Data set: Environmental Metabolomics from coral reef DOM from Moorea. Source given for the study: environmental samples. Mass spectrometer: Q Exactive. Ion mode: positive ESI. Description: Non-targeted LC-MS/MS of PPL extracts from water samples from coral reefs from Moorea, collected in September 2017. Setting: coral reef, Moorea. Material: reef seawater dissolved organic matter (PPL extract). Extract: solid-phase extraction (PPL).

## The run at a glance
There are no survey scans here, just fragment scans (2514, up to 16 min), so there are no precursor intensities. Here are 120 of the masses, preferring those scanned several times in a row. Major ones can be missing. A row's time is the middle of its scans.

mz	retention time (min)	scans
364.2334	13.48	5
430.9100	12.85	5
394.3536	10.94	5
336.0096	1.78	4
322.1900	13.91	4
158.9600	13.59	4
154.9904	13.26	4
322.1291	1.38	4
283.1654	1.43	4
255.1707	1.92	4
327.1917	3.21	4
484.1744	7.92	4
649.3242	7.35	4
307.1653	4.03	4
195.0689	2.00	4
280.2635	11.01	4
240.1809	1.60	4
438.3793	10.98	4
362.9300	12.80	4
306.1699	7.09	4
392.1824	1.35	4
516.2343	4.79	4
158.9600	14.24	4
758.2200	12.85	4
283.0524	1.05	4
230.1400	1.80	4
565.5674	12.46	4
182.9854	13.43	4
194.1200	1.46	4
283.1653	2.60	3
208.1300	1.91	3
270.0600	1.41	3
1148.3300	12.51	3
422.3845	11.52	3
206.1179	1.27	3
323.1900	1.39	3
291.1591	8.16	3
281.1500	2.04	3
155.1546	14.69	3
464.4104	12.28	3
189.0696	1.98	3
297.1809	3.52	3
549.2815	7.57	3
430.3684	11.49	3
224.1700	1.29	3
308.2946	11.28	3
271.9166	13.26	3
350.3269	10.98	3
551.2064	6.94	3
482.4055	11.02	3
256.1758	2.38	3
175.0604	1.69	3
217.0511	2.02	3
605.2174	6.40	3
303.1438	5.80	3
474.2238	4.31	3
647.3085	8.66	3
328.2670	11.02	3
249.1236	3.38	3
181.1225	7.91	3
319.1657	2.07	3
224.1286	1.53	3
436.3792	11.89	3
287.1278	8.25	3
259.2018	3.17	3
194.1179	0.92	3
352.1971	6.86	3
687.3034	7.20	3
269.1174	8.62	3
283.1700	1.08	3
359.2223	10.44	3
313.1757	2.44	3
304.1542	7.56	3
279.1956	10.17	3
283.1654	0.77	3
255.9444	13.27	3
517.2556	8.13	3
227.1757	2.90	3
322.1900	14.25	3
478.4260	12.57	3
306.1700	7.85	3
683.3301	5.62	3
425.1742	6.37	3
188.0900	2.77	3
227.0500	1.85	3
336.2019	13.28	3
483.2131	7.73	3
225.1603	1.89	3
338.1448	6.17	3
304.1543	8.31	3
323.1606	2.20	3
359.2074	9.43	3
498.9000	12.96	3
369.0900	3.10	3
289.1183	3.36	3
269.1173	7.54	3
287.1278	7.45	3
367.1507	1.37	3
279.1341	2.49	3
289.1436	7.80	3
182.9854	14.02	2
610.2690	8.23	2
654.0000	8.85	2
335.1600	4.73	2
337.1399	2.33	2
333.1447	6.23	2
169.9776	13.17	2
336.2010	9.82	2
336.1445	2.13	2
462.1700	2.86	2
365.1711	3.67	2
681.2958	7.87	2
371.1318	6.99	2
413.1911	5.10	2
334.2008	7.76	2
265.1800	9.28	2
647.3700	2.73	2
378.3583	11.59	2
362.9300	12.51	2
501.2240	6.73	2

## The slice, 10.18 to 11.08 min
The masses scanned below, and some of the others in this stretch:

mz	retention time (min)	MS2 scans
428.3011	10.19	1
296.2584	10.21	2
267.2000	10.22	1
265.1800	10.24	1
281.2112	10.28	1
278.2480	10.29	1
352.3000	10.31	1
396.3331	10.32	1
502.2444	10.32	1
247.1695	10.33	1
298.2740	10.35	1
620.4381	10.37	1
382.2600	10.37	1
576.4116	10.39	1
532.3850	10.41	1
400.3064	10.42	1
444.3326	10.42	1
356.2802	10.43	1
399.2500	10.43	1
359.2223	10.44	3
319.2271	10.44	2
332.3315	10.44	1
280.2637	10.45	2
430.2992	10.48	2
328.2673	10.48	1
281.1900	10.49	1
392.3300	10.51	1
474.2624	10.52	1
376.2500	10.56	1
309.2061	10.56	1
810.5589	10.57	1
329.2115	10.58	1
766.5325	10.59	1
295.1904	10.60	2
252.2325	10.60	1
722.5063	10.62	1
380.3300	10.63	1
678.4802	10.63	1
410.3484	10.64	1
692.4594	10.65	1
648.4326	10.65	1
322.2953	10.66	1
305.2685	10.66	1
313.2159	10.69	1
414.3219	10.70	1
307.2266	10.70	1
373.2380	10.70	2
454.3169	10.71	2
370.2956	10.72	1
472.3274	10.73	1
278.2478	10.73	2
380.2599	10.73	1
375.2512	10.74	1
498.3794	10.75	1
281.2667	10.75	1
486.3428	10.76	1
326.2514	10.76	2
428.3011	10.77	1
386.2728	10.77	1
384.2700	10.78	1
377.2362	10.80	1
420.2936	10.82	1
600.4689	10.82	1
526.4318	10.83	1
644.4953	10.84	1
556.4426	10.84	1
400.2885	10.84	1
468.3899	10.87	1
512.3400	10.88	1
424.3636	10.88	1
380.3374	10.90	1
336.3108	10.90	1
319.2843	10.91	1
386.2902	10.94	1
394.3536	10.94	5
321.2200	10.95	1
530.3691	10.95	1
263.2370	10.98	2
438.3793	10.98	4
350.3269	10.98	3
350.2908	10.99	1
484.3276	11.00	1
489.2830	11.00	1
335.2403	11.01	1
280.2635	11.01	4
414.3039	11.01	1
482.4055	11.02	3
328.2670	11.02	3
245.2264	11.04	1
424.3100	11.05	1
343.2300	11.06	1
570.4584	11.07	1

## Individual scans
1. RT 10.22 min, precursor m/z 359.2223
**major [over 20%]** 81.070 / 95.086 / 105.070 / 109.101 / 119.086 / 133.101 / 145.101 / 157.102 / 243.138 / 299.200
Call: The ion is C22H31O4+.
Annotated peaks: 299.200 C20H27O2+ loss of C2H4O2; 243.138 C16H19O2+ loss of C6H12O2; 157.102 C12H13+; 145.101 C11H13+; 133.101 C10H13+; 119.086 C9H11+; 109.101 C8H13+; 105.070 C8H9+; 95.086 C7H11+; 81.070 C6H9+

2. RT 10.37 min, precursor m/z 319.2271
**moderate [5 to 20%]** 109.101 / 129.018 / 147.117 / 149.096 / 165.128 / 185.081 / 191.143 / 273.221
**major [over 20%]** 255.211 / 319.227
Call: The ion is C20H31O3+.
Annotated peaks: 319.227 precursor; 273.221 C19H29O+ loss of CH2O2; 255.211 C19H27+ loss of CH2O2 + H2O; 191.143 C13H19O+ loss of C7H12O2; 165.128 C11H17O+ loss of C9H14O2; 149.096 C10H13O+ loss of C10H18O2; 147.117 C11H15+ loss of C9H16O3; 109.101 C8H13+

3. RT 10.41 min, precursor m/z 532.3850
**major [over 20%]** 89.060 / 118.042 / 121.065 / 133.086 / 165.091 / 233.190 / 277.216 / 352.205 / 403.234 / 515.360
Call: [M+NH4]+ of C28H50O8; best candidate, uncertain: CC(C)(C)CC(C)(C)c1ccc(OCCOCCOCCOCCOCCOCCOCCO)cc1.
Annotated peaks: 515.360 C28H51O8+ loss of NH3; 403.234 C20H35O8+ loss of C8H19N; 277.216 C18H29O2+; 233.190 C16H25O+; 165.091 C10H13O2+; 121.065 C8H9O+; 118.042 C8H6O+•
Candidates for C28H50O8 [M+NH4]+, with the chance of each: CC(C)(C)CC(C)(C)c1ccc(OCCOCCOCCOCCOCCOCCOCCO)cc1: 69%; something else: 31%

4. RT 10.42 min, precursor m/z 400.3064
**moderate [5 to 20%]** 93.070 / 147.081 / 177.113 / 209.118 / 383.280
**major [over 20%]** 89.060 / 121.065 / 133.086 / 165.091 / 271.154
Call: Likely Triton X-45(n=4), CC(C)(C)CC(C)(C)c1ccc(OCCOCCOCCOCCO)cc1 (C22H38O5, [M+NH4]+). Class: Benzene and substituted derivatives.
Annotated peaks: 383.280 C22H39O5+ loss of NH3; 271.154 C14H23O5+ (piece *c1ccc(OCCOCCOCCOCCO)cc1); 209.118 C12H17O3+; 165.091 C10H13O2+; 147.081 C10H11O+; 121.065 C8H9O+; 93.070 C7H9+
Candidates for C22H38O5 [M+NH4]+, with the chance of each: Triton X-45(n=4), CC(C)(C)CC(C)(C)c1ccc(OCCOCCOCCOCCO)cc1: 79%; something else: 21%

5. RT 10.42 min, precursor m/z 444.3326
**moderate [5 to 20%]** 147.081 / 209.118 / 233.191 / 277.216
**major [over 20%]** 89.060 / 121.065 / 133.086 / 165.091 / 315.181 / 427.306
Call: Likely CC(C)(C)CC(C)(C)c1ccc(OCCOCCOCCOCCOCCO)cc1 (C24H42O6, [M+NH4]+).
Annotated peaks: 427.306 C24H43O6+ loss of NH3; 315.181 C16H27O6+ (piece *c1ccc(OCCOCCOCCOCCOCCO)cc1); 233.191 C16H25O+ (piece *CCOc1ccc(C(C)(C)CC(C)(C)C)cc1); 209.118 C12H17O3+; 165.091 C10H13O2+; 147.081 C10H11O+; 121.065 C8H9O+
Candidates for C24H42O6 [M+NH4]+, with the chance of each: CC(C)(C)CC(C)(C)c1ccc(OCCOCCOCCOCCOCCO)cc1: 76%; something else: 24%

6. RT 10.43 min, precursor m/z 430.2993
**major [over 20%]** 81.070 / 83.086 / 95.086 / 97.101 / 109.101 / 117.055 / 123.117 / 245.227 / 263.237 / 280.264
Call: Formula only (level 4): C23H43NO4S, [M+H]+.
Annotated peaks: 280.264 C18H34NO+ loss of C5H10O3S; 263.237 C18H31O+ loss of C5H13NO3S; 245.227 C18H29+; 123.117 C9H15+; 117.055 C5H9O3+; 109.101 C8H13+; 97.101 C7H13+; 95.086 C7H11+; 83.086 C6H11+; 81.070 C6H9+

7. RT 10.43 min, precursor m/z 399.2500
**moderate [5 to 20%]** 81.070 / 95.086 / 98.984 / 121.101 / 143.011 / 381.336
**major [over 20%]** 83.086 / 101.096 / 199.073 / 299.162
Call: Likely Tri(butoxyethyl)phosphate, CCCCOCCOP(=O)(OCCOCCCC)OCCOCCCC (C18H39O7P, [M+H]+). Class: Organic phosphoric acids and derivatives.
Annotated peaks: 299.162 C12H28O6P+ (piece *OP(=O)(OCCOCCCC)OCCOCCCC); 199.073 C6H16O5P+; 143.011 C2H8O5P+; 121.101 C9H13+; 101.096 C6H13O+ (piece *CCOCCCC); 98.984 H4O4P+; 95.086 C7H11+; 83.086 C6H11+; 81.070 C6H9+
Candidates for C18H39O7P [M+H]+, with the chance of each: Tri(butoxyethyl)phosphate, CCCCOCCOP(=O)(OCCOCCCC)OCCOCCCC: 87%; something else: 13%

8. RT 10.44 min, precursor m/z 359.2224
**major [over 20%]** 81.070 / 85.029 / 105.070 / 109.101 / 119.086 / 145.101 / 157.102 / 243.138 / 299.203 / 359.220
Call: The ion is C22H31O4+.
Annotated peaks: 359.220 precursor; 243.138 C16H19O2+ loss of C6H12O2; 157.102 C12H13+; 145.101 C11H13+; 119.086 C9H11+; 109.101 C8H13+; 105.070 C8H9+; 85.029 C4H5O2+; 81.070 C6H9+

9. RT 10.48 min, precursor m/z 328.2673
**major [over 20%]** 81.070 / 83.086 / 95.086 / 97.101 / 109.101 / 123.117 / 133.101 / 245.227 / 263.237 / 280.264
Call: Best formula C19H37NOS as [M+H]+; not identified further.
Annotated peaks: 280.264 C18H34NO+ loss of CH4S; 263.237 C18H31O+; 245.227 C18H29+; 133.101 C10H13+; 123.117 C9H15+; 109.101 C8H13+; 97.101 C7H13+; 95.086 C7H11+; 83.086 C6H11+; 81.070 C6H9+

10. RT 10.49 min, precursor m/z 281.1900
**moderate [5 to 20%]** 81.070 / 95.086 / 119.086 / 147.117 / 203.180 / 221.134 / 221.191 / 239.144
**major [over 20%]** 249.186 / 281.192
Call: The ion is C20H25O+.
Annotated peaks: 281.192 precursor; 239.144 C17H19O+ loss of C3H6; 221.134 C17H17+ loss of C3H8O; 147.117 C11H15+ loss of C9H10O; 119.086 C9H11+ loss of C11H14O; 95.086 C7H11+ loss of C13H14O; 81.070 C6H9+

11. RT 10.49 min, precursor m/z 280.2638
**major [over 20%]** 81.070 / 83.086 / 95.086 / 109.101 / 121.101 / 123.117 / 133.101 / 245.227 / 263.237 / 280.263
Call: The ion is C18H34NO+. Class: Fatty Acyls.
Annotated peaks: 280.263 precursor; 263.237 C18H31O+ loss of NH3; 245.227 C18H29+ loss of H2O + NH3; 133.101 C10H13+; 123.117 C9H15+ loss of C9H19NO; 121.101 C9H13+ loss of C9H21NO; 109.101 C8H13+ loss of C10H21NO; 95.086 C7H11+ loss of C11H23NO; 83.086 C6H11+ loss of C12H23NO; 81.070 C6H9+ loss of C12H25NO

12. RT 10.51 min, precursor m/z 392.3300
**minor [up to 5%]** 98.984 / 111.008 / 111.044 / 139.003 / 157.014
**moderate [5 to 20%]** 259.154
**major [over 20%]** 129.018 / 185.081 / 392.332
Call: Low-mass fragments fit 157.014 C6H5O5+, 129.018 C5H5O4+.

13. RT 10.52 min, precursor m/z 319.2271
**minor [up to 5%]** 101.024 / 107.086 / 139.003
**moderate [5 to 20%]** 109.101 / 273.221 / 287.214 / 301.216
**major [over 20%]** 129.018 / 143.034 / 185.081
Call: The ion is C20H31O3+. This scan alone may not settle the call. Much of the strong signal is not assigned to this ion.

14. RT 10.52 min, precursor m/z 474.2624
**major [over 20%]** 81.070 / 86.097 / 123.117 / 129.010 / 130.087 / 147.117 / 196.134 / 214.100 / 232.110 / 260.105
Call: Comes out with scan 6, and the two masses fit one molecule, C23H43NO4S, as [M+H]+ there and [M+2Na-H]+ here. Going by this scan only: Tentative formulas, best first: C23H41NO7P+ 0.64. The first would be C23H40NO7P as [M+H]+. If C23H41NO7P+: fragments: 260.105 C11H19NO4P+, 232.110 C10H19NO3P+, 196.134 C11H18NO2+, 147.117 C11H15+, 130.087 C6H12NO2+, 123.117 C9H15+, 86.097 C5H12N+, 81.070 C6H9+.

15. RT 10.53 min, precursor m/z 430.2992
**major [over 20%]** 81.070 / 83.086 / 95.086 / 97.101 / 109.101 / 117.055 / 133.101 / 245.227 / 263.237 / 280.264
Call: C23H44NO4S+ fits the precursor's mass; [M+H]+ of C23H43NO4S. Structure not assigned.
Annotated peaks: 280.264 C18H34NO+ loss of C5H10O3S; 263.237 C18H31O+ loss of C5H13NO3S; 245.227 C18H29+; 133.101 C10H13+; 117.055 C5H9O3+; 109.101 C8H13+; 97.101 C7H13+; 95.086 C7H11+; 83.086 C6H11+; 81.070 C6H9+

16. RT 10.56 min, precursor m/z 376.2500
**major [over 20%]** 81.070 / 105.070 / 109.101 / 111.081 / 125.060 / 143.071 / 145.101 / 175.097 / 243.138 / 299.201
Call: C22H34NO4+; most likely C22H30O4 as [M+NH4]+. No structure assigned. This scan alone may not settle the call.
Annotated peaks: 299.201 C20H27O2+ loss of C2H7NO2; 243.138 C16H19O2+ loss of C6H15NO2; 175.097 C8H15O4+; 145.101 C11H13+; 143.071 C7H11O3+; 125.060 C7H9O2+; 111.081 C7H11O+; 109.101 C8H13+; 105.070 C8H9+; 81.070 C6H9+

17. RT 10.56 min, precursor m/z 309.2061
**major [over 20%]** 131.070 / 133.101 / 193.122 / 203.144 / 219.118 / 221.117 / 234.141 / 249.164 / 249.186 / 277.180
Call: Tentative composition C18H29O4+.
Annotated peaks: 277.180 C17H25O3+ loss of CH4O; 249.186 C16H25O2+ loss of C2H4O2; 221.117 C13H17O3+ loss of C5H12O; 203.144 C14H19O+ loss of C4H10O3; 193.122 C12H17O2+ loss of C6H12O2; 133.101 C10H13+ loss of C8H16O4; 131.070 C6H11O3+ loss of C12H18O

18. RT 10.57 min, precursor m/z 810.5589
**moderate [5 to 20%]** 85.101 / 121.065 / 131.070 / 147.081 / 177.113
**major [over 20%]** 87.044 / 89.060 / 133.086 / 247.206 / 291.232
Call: [M+NH4]+ of C41H76O14; a weak lead is CCCCCCCCCc1ccc(OCCOCCOCCOCCOCCOCCOCCOCCOCCOCCOCCOCCOCCO)cc1 or something close to it. Class: Phenol ethers.
Annotated peaks: 291.232 C19H31O2+; 247.206 C17H27O+; 177.113 C8H17O4+; 147.081 C10H11O+; 133.086 C6H13O3+; 131.070 C6H11O3+; 121.065 C8H9O+; 89.060 C4H9O2+; 87.044 C4H7O2+; 85.101 C6H13+
Candidates for C41H76O14 [M+NH4]+, with the chance of each: CCCCCCCCCc1ccc(OCCOCCOCCOCCOCCOCCOCCOCCOCCOCCOCCOCCOCCO)cc1: 23%; CCCCCCC(C)(C)c1ccc(OCCOCCOCCOCCOCCOCCOCCOCCOCCOCCOCCOCCOCCO)cc1: 5%; CCC(C)CCC(CC)c1ccc(OCCOCCOCCOCCOCCOCCOCCOCCOCCOCCOCCOCCOCCO)cc1: 5%; CCCCCC(C)(CC)c1ccc(OCCOCCOCCOCCOCCOCCOCCOCCOCCOCCOCCOCCOCCO)cc1: 3%; something else: 64%

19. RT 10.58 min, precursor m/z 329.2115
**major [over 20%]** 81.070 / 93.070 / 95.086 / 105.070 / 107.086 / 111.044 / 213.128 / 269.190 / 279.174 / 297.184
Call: The ion is C21H29O3+.
Annotated peaks: 297.184 C20H25O2+ loss of CH4O; 279.174 C20H23O+; 269.190 C19H25O+ loss of C2H4O2; 213.128 C15H17O+ loss of C6H12O2; 111.044 C6H7O2+; 107.086 C8H11+; 105.070 C8H9+; 95.086 C7H11+; 93.070 C7H9+; 81.070 C6H9+

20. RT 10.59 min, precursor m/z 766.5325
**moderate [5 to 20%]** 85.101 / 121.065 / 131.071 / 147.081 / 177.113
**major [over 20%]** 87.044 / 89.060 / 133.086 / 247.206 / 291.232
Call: [M+NH4]+ of C39H72O13; a weak lead is CCCCCCCCCc1ccc(OCCOCCOCCOCCOCCOCCOCCOCCOCCOCCOCCOCCO)cc1 or something close to it.
Annotated peaks: 291.232 C19H31O2+; 247.206 C17H27O+; 177.113 C8H17O4+; 147.081 C10H11O+; 133.086 C6H13O3+; 131.071 C6H11O3+; 121.065 C8H9O+; 89.060 C4H9O2+; 87.044 C4H7O2+; 85.101 C6H13+
Candidates for C39H72O13 [M+NH4]+, with the chance of each: CCCCCCCCCc1ccc(OCCOCCOCCOCCOCCOCCOCCOCCOCCOCCOCCOCCO)cc1: 33%; CCCCCCC(C)(C)c1ccc(OCCOCCOCCOCCOCCOCCOCCOCCOCCOCCOCCOCCO)cc1: 4%; something else: 63%

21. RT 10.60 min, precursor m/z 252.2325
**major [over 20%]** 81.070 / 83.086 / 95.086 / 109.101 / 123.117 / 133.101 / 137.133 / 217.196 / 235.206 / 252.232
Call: C16H30NO+; most likely C16H29NO as [M+H]+. No structure assigned.
Annotated peaks: 252.232 precursor; 235.206 C16H27O+ loss of NH3; 217.196 C16H25+ loss of H2O + NH3; 137.133 C10H17+ loss of C6H13NO; 133.101 C10H13+; 123.117 C9H15+ loss of C7H15NO; 109.101 C8H13+ loss of C8H17NO; 95.086 C7H11+ loss of C9H19NO; 83.086 C6H11+ loss of C10H19NO; 81.070 C6H9+ loss of C10H21NO

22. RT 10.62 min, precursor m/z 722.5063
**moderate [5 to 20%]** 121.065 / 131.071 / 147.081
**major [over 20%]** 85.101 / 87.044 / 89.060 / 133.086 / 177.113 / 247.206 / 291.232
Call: [M+NH4]+ of C37H68O12; a weak lead is CCCCCCCCCc1ccc(OCCOCCOCCOCCOCCOCCOCCOCCOCCOCCOCCO)cc1 or something close to it.
Annotated peaks: 291.232 C19H31O2+; 247.206 C17H27O+; 177.113 C8H17O4+; 147.081 C10H11O+; 133.086 C6H13O3+; 131.071 C6H11O3+; 121.065 C8H9O+; 89.060 C4H9O2+; 87.044 C4H7O2+; 85.101 C6H13+
Candidates for C37H68O12 [M+NH4]+, with the chance of each: CCCCCCCCCc1ccc(OCCOCCOCCOCCOCCOCCOCCOCCOCCOCCOCCO)cc1: 34%; CCCCCCC(C)(C)c1ccc(OCCOCCOCCOCCOCCOCCOCCOCCOCCOCCOCCO)cc1: 9%; CCC(C)CCC(CC)c1ccc(OCCOCCOCCOCCOCCOCCOCCOCCOCCOCCOCCO)cc1: 4%; something else: 53%

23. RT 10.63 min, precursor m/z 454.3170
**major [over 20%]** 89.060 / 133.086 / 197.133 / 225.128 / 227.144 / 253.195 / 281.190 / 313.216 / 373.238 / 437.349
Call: Tentative composition C25H44NO6+.
Annotated peaks: 373.238 C23H33O4+; 227.144 C16H19O+; 225.128 C16H17O+; 197.133 C15H17+

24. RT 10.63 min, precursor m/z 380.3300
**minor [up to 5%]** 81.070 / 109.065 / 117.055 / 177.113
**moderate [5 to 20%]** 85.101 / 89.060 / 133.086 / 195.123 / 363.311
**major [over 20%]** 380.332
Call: Low-mass fragments fit 133.086 C6H13O3+, 117.055 C5H9O3+, 109.065 C7H9O+, 89.060 C4H9O2+, 85.101 C6H13+, 81.070 C6H9+. Possible markers: 133.086 (polyethylene glycol unit), 89.060 (polyethylene glycol unit).

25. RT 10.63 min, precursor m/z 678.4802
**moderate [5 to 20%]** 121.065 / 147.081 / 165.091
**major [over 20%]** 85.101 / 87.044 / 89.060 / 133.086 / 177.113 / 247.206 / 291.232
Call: [M+NH4]+ of C35H64O11; a weak lead is CCCCCCCCCc1ccc(OCCOCCOCCOCCOCCOCCOCCOCCOCCOCCO)cc1 or something close to it.
Annotated peaks: 291.232 C19H31O2+; 247.206 C17H27O+; 177.113 C8H17O4+; 165.091 C10H13O2+; 147.081 C10H11O+; 133.086 C6H13O3+; 121.065 C8H9O+; 89.060 C4H9O2+; 87.044 C4H7O2+; 85.101 C6H13+
Candidates for C35H64O11 [M+NH4]+, with the chance of each: CCCCCCCCCc1ccc(OCCOCCOCCOCCOCCOCCOCCOCCOCCOCCO)cc1: 18%; CCCCCCC(C)(C)c1ccc(OCCOCCOCCOCCOCCOCCOCCOCCOCCOCCO)cc1: 14%; CC(C)CC(C)CC(C)c1ccc(OCCOCCOCCOCCOCCOCCOCCOCCOCCOCCO)cc1: 6%; something else: 62%

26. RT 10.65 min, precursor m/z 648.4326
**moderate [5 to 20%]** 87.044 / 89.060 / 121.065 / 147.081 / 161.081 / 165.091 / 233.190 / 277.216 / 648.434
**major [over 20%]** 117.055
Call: C33H62NO11+; most likely C33H58O11 as [M+NH4]+. No structure assigned.
Annotated peaks: 648.434 precursor; 277.216 C18H29O2+; 233.190 C16H25O+; 165.091 C10H13O2+; 161.081 C7H13O4+; 147.081 C10H11O+; 121.065 C8H9O+; 117.055 C5H9O3+; 89.060 C4H9O2+; 87.044 C4H7O2+
Candidates for C33H58O11 [M+NH4]+, with the chance of each: COC(=O)COCCOCCOCCOCCOCCOCCOCCOCCOc1ccc(C(C)(C)CC(C)(C)C)cc1 (in silico): 19%; CCCCCCCCc1ccc(OCCOCCOCCOCCOCCOCCOCCOCCOCC(=O)OC)cc1: 4%; something else: 77%

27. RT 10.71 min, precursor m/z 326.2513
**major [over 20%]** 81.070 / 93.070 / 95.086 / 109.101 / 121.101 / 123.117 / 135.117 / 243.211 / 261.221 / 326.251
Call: Level 4: C19H36NOS+.
Annotated peaks: 326.251 precursor; 261.221 C18H29O+; 243.211 C18H27+; 135.117 C10H15+ loss of C9H21NOS; 123.117 C9H15+; 121.101 C9H13+; 109.101 C8H13+; 95.086 C7H11+; 93.070 C7H9+; 81.070 C6H9+

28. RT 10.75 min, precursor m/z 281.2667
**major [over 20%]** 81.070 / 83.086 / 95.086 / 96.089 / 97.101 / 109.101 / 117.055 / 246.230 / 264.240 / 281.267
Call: The ion is C18H34NO+. Class: Fatty Acyls. What was isolated is the M+1 isotope of that ion.

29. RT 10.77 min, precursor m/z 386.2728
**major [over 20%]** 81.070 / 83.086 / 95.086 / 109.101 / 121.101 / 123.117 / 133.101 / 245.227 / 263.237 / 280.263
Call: Ion C21H40NO3S+; neutral C21H39NO3S, RDBE 3; structure open.
Annotated peaks: 280.263 C18H34NO+ loss of C3H6O2S; 263.237 C18H31O+ loss of C3H9NO2S; 245.227 C18H29+; 133.101 C10H13+; 123.117 C9H15+; 121.101 C9H13+; 109.101 C8H13+; 95.086 C7H11+; 83.086 C6H11+; 81.070 C6H9+

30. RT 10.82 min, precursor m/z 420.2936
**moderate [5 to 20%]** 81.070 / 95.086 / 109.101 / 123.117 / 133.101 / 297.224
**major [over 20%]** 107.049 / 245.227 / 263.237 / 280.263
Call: Tentative composition C25H42NO2S+.
Annotated peaks: 297.224 C18H33OS+ loss of C7H9NO; 280.263 C18H34NO+ loss of C7H8OS; 263.237 C18H31O+ loss of C7H11NOS; 245.227 C18H29+ loss of C7H13NO2S; 133.101 C10H13+; 123.117 C9H15+; 109.101 C8H13+; 107.049 C7H7O+; 95.086 C7H11+; 81.070 C6H9+

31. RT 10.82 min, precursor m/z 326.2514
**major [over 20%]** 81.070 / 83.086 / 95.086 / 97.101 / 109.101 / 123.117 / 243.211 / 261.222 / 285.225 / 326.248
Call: Tentative composition C19H36NOS+. Another ion of the same compound would help confirm this.
Annotated peaks: 326.248 precursor; 285.225 C17H33OS+ loss of C2H3N; 261.222 C18H29O+; 243.211 C18H27+; 123.117 C9H15+; 109.101 C8H13+; 97.101 C7H13+; 95.086 C7H11+; 83.086 C6H11+; 81.070 C6H9+

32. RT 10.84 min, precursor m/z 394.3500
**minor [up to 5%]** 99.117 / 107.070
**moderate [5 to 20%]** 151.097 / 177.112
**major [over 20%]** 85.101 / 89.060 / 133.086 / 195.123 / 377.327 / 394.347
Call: Low-mass fragments fit 133.086 C6H13O3+, 107.070 C4H11O3+, 89.060 C4H9O2+, 85.101 C6H13+. Possible markers: 133.086 (polyethylene glycol unit), 89.060 (polyethylene glycol unit).

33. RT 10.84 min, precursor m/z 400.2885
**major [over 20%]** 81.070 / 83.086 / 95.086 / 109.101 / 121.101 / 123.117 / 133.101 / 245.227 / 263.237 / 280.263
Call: Ion C22H42NO3S+; neutral C22H41NO3S, RDBE 3; structure open.
Annotated peaks: 280.263 C18H34NO+ loss of C4H8O2S; 263.237 C18H31O+ loss of C4H11NO2S; 245.227 C18H29+; 133.101 C10H13+; 123.117 C9H15+; 121.101 C9H13+; 109.101 C8H13+; 95.086 C7H11+; 83.086 C6H11+; 81.070 C6H9+

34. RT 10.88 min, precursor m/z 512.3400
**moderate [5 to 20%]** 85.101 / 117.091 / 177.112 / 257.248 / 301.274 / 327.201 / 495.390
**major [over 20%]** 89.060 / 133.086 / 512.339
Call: Low-mass fragments fit 133.086 C6H13O3+, 117.091 C6H13O2+, 89.060 C4H9O2+, 85.101 C6H13+. Possible markers: 133.086 (polyethylene glycol unit), 89.060 (polyethylene glycol unit).

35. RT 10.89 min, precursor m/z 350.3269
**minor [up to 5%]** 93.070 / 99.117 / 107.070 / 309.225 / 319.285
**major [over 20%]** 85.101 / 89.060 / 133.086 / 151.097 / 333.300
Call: [M+NH4]+ of C19H40O4; a weak lead is 2-[2-(2-tridecoxyethoxy)ethoxy]ethanol, CCCCCCCCCCCCCOCCOCCOCCO or something close to it.
Annotated peaks: 333.300 C19H41O4+ loss of NH3; 151.097 C6H15O4+ loss of C13H29N; 107.070 C4H11O3+; 85.101 C6H13+

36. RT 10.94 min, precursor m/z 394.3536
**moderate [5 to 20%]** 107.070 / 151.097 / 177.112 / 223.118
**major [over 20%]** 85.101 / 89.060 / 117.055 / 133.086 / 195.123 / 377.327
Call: Neutral losses: NH3 to 377.327. Low-mass fragments fit 133.086 C6H13O3+, 117.055 C5H9O3+, 107.070 C4H11O3+, 89.060 C4H9O2+, 85.101 C6H13+. Possible markers: 133.086 (polyethylene glycol unit), 89.060 (polyethylene glycol unit).

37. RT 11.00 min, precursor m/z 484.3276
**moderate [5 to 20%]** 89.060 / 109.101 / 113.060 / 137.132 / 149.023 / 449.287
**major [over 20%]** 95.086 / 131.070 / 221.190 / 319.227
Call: C26H46NO7+; most likely C26H42O7 as [M+NH4]+. No structure assigned.
Annotated peaks: 319.227 C20H31O3+ loss of C6H15NO4; 221.190 C15H25O+; 149.023 C8H5O3+; 137.132 C10H17+; 131.070 C6H11O3+; 113.060 C6H9O2+; 109.101 C8H13+; 95.086 C7H11+

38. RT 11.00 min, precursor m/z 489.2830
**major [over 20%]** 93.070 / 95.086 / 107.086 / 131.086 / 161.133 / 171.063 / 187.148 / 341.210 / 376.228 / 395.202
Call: Appears at about the same time as scan 37, and together they fit one molecule, C26H42O7, as [M+NH4]+ there and [M+Na]+ here. Going by this scan only: Low-mass fragments fit 161.133 C12H17+, 131.086 C10H11+, 107.086 C8H11+, 95.086 C7H11+, 93.070 C7H9+.

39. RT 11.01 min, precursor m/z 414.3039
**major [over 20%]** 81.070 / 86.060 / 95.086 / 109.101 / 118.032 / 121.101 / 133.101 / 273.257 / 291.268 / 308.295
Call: Tentative composition C23H44NO3S+.
Annotated peaks: 308.295 C20H38NO+ loss of C3H6O2S; 291.268 C20H35O+ loss of C3H9NO2S; 273.257 C20H33+; 133.101 C10H13+; 121.101 C9H13+; 118.032 C4H8NOS+; 109.101 C8H13+; 95.086 C7H11+; 86.060 C4H8NO+; 81.070 C6H9+

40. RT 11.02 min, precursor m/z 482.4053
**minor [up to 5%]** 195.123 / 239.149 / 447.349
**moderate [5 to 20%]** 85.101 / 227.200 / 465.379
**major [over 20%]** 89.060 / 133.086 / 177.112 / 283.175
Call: C25H56NO7+; most likely C25H52O7 as [M+NH4]+. No structure assigned.
Annotated peaks: 465.379 C25H53O7+ loss of NH3; 283.175 C12H27O7+ loss of C13H29N; 239.149 C10H23O6+; 227.200 C14H27O2+; 85.101 C6H13+
Candidates for C25H52O7 [M+NH4]+, with the chance of each: CCCCCCCCCCCCCOCCOCCOCCOCCOCCOCCO: 27%; CCCCCCCCCCCC(C)OCCOCCOCCOCCOCCOCCO (in silico): 8%; something else: 65%

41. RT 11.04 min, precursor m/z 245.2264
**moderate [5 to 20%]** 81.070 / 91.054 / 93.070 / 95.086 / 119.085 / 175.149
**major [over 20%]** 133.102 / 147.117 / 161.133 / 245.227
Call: The ion is C18H29+.
Annotated peaks: 245.227 precursor; 175.149 C13H19+ loss of C5H10; 161.133 C12H17+ loss of C6H12; 147.117 C11H15+ loss of C7H14; 133.102 C10H13+ loss of C8H16; 119.085 C9H11+ loss of C9H18; 95.086 C7H11+ loss of C11H18; 93.070 C7H9+ loss of C11H20; 91.054 C7H7+ loss of C11H22; 81.070 C6H9+ loss of C12H20

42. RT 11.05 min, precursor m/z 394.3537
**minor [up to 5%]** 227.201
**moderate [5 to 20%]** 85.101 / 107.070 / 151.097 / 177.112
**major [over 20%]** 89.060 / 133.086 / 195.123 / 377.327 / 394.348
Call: Neutral losses: NH3 to 377.327. Low-mass fragments fit 151.097 C6H15O4+, 133.086 C6H13O3+, 107.070 C4H11O3+, 89.060 C4H9O2+, 85.101 C6H13+. Possible markers: 133.086 (polyethylene glycol unit), 89.060 (polyethylene glycol unit).

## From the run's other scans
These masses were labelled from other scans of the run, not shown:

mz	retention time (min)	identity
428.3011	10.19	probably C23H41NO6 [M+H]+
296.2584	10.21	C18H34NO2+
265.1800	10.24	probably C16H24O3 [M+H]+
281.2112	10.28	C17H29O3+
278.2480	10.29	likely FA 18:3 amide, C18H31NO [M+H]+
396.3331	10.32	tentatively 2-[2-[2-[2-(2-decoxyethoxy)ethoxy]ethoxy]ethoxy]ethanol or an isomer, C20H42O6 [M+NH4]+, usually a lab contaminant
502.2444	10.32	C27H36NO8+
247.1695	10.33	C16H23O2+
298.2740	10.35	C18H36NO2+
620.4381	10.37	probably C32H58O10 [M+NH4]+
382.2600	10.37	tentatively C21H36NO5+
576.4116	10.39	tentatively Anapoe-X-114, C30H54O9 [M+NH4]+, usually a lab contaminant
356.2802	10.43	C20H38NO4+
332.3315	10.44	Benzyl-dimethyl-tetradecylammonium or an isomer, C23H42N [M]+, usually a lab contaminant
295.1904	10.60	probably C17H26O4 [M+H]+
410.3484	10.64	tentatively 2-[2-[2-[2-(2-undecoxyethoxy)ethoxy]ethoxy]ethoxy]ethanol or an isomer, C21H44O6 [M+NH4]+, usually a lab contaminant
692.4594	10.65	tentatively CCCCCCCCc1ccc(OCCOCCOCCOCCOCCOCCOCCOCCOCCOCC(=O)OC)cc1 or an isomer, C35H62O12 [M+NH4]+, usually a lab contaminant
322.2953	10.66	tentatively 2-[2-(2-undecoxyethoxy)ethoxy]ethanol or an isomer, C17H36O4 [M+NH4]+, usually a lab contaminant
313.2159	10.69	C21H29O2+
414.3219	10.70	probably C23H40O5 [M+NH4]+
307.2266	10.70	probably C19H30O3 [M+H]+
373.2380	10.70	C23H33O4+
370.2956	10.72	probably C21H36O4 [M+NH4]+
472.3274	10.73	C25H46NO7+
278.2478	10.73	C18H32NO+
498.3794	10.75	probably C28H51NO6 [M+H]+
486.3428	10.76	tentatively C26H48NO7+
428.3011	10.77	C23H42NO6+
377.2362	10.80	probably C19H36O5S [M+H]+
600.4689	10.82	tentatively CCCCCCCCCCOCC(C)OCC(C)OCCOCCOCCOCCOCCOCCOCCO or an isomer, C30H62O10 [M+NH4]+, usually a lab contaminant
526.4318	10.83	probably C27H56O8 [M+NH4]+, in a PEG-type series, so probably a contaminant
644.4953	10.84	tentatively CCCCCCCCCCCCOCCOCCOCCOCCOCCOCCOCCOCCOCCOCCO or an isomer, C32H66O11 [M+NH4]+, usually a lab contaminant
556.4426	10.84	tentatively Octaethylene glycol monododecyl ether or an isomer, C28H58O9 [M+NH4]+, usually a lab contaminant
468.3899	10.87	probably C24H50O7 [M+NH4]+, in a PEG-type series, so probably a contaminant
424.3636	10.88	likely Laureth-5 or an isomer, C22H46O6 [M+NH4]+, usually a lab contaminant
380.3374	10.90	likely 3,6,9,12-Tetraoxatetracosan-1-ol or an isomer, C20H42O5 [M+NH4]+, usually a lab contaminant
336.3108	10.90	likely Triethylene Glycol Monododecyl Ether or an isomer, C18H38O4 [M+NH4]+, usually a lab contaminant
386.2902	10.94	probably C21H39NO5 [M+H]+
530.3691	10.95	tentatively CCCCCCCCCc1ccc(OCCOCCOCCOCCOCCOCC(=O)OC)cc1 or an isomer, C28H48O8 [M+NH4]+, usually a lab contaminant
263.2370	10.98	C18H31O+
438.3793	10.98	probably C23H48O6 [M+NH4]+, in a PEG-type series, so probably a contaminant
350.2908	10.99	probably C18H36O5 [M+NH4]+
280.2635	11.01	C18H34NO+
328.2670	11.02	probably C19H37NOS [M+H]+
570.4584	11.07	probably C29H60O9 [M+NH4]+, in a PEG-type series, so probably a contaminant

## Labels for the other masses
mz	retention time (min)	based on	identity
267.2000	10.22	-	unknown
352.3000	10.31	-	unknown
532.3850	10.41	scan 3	tentatively CC(C)(C)CC(C)(C)c1ccc(OCCOCCOCCOCCOCCOCCOCCO)cc1, C28H50O8 [M+NH4]+, usually a lab contaminant
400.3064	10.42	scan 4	likely Triton X-45(n=4), C22H38O5 [M+NH4]+, usually a lab contaminant
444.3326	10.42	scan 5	likely CC(C)(C)CC(C)(C)c1ccc(OCCOCCOCCOCCOCCO)cc1, C24H42O6 [M+NH4]+, usually a lab contaminant
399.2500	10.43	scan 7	likely Tri(butoxyethyl)phosphate, C18H39O7P [M+H]+, usually a lab contaminant
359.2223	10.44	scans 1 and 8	C22H31O4+
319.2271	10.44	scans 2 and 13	C20H31O3+
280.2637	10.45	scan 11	C18H34NO+
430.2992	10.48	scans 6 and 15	probably C23H43NO4S [M+H]+
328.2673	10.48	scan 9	probably C19H37NOS [M+H]+
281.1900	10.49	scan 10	C20H25O+
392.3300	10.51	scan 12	unknown
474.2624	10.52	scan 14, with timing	probably [M+2Na-H]+ of the molecule that gives 430.2992 (C23H43NO4S)
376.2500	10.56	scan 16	probably C22H30O4 [M+NH4]+
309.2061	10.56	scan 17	tentatively C18H29O4+
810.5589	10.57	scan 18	tentatively CCCCCCCCCc1ccc(OCCOCCOCCOCCOCCOCCOCCOCCOCCOCCOCCOCCOCCO)cc1 or an isomer, C41H76O14 [M+NH4]+, usually a lab contaminant
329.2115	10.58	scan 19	C21H29O3+
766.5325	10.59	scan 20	tentatively CCCCCCCCCc1ccc(OCCOCCOCCOCCOCCOCCOCCOCCOCCOCCOCCOCCO)cc1 or an isomer, C39H72O13 [M+NH4]+, usually a lab contaminant
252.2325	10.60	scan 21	probably C16H29NO [M+H]+
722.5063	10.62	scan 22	tentatively CCCCCCCCCc1ccc(OCCOCCOCCOCCOCCOCCOCCOCCOCCOCCOCCO)cc1 or an isomer, C37H68O12 [M+NH4]+, usually a lab contaminant
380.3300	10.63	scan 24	unknown
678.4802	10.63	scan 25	tentatively CCCCCCCCCc1ccc(OCCOCCOCCOCCOCCOCCOCCOCCOCCOCCO)cc1 or an isomer, C35H64O11 [M+NH4]+, usually a lab contaminant
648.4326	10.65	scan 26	probably C33H58O11 [M+NH4]+
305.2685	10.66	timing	probably [M+H]+ of the molecule that gives 322.2953 (tentatively 2-[2-(2-undecoxyethoxy)ethoxy]ethanol or an isomer), usually a lab contaminant
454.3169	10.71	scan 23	tentatively C25H44NO6+
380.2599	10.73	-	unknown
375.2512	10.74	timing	probably [M+Na]+ of the molecule that gives 370.2956 (C21H36O4)
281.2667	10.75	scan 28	perhaps an isotope peak of C18H34NO+
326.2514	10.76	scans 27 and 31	C19H36NOS+
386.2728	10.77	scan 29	C21H40NO3S+
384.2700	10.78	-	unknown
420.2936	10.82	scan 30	tentatively C25H42NO2S+
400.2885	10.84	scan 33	C22H42NO3S+
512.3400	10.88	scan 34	unknown
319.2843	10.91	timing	probably [M+H]+ of the molecule that gives 336.3108 (likely Triethylene Glycol Monododecyl Ether or an isomer), usually a lab contaminant
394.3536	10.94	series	likely an ethoxylated polymer, in a series 44.026 Da apart in neutral mass
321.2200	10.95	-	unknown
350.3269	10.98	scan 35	tentatively 2-[2-(2-tridecoxyethoxy)ethoxy]ethanol or an isomer, C19H40O4 [M+NH4]+, usually a lab contaminant
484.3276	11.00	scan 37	probably C26H42O7 [M+NH4]+
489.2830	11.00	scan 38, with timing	probably [M+Na]+ of the molecule that gives 484.3276 (C26H42O7)
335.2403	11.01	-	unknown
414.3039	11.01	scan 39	tentatively C23H44NO3S+
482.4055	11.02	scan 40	probably C25H52O7 [M+NH4]+, in a PEG-type series, so probably a contaminant
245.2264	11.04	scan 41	C18H29+
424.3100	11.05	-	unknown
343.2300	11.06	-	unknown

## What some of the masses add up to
- At 10.48 min, 2 masses probably come from one molecule, C23H43NO4S: 430.2992 [M+H]+ and 474.2624 [M+2Na-H]+.
- At 10.66 min, 2 masses probably come from one molecule, tentatively 2-[2-(2-undecoxyethoxy)ethoxy]ethanol or an isomer (C17H36O4), usually a lab contaminant: 322.2953 [M+NH4]+ and 305.2685 [M+H]+.
- At 10.72 min, 2 masses probably come from one molecule, C21H36O4: 370.2956 [M+NH4]+ and 375.2512 [M+Na]+.
- At 10.90 min, 2 masses probably come from one molecule, likely Triethylene Glycol Monododecyl Ether or an isomer (C18H38O4), usually a lab contaminant: 336.3108 [M+NH4]+ and 319.2843 [M+H]+.
- At 11.00 min, 2 masses probably come from one molecule, C26H42O7: 484.3276 [M+NH4]+ and 489.2830 [M+Na]+.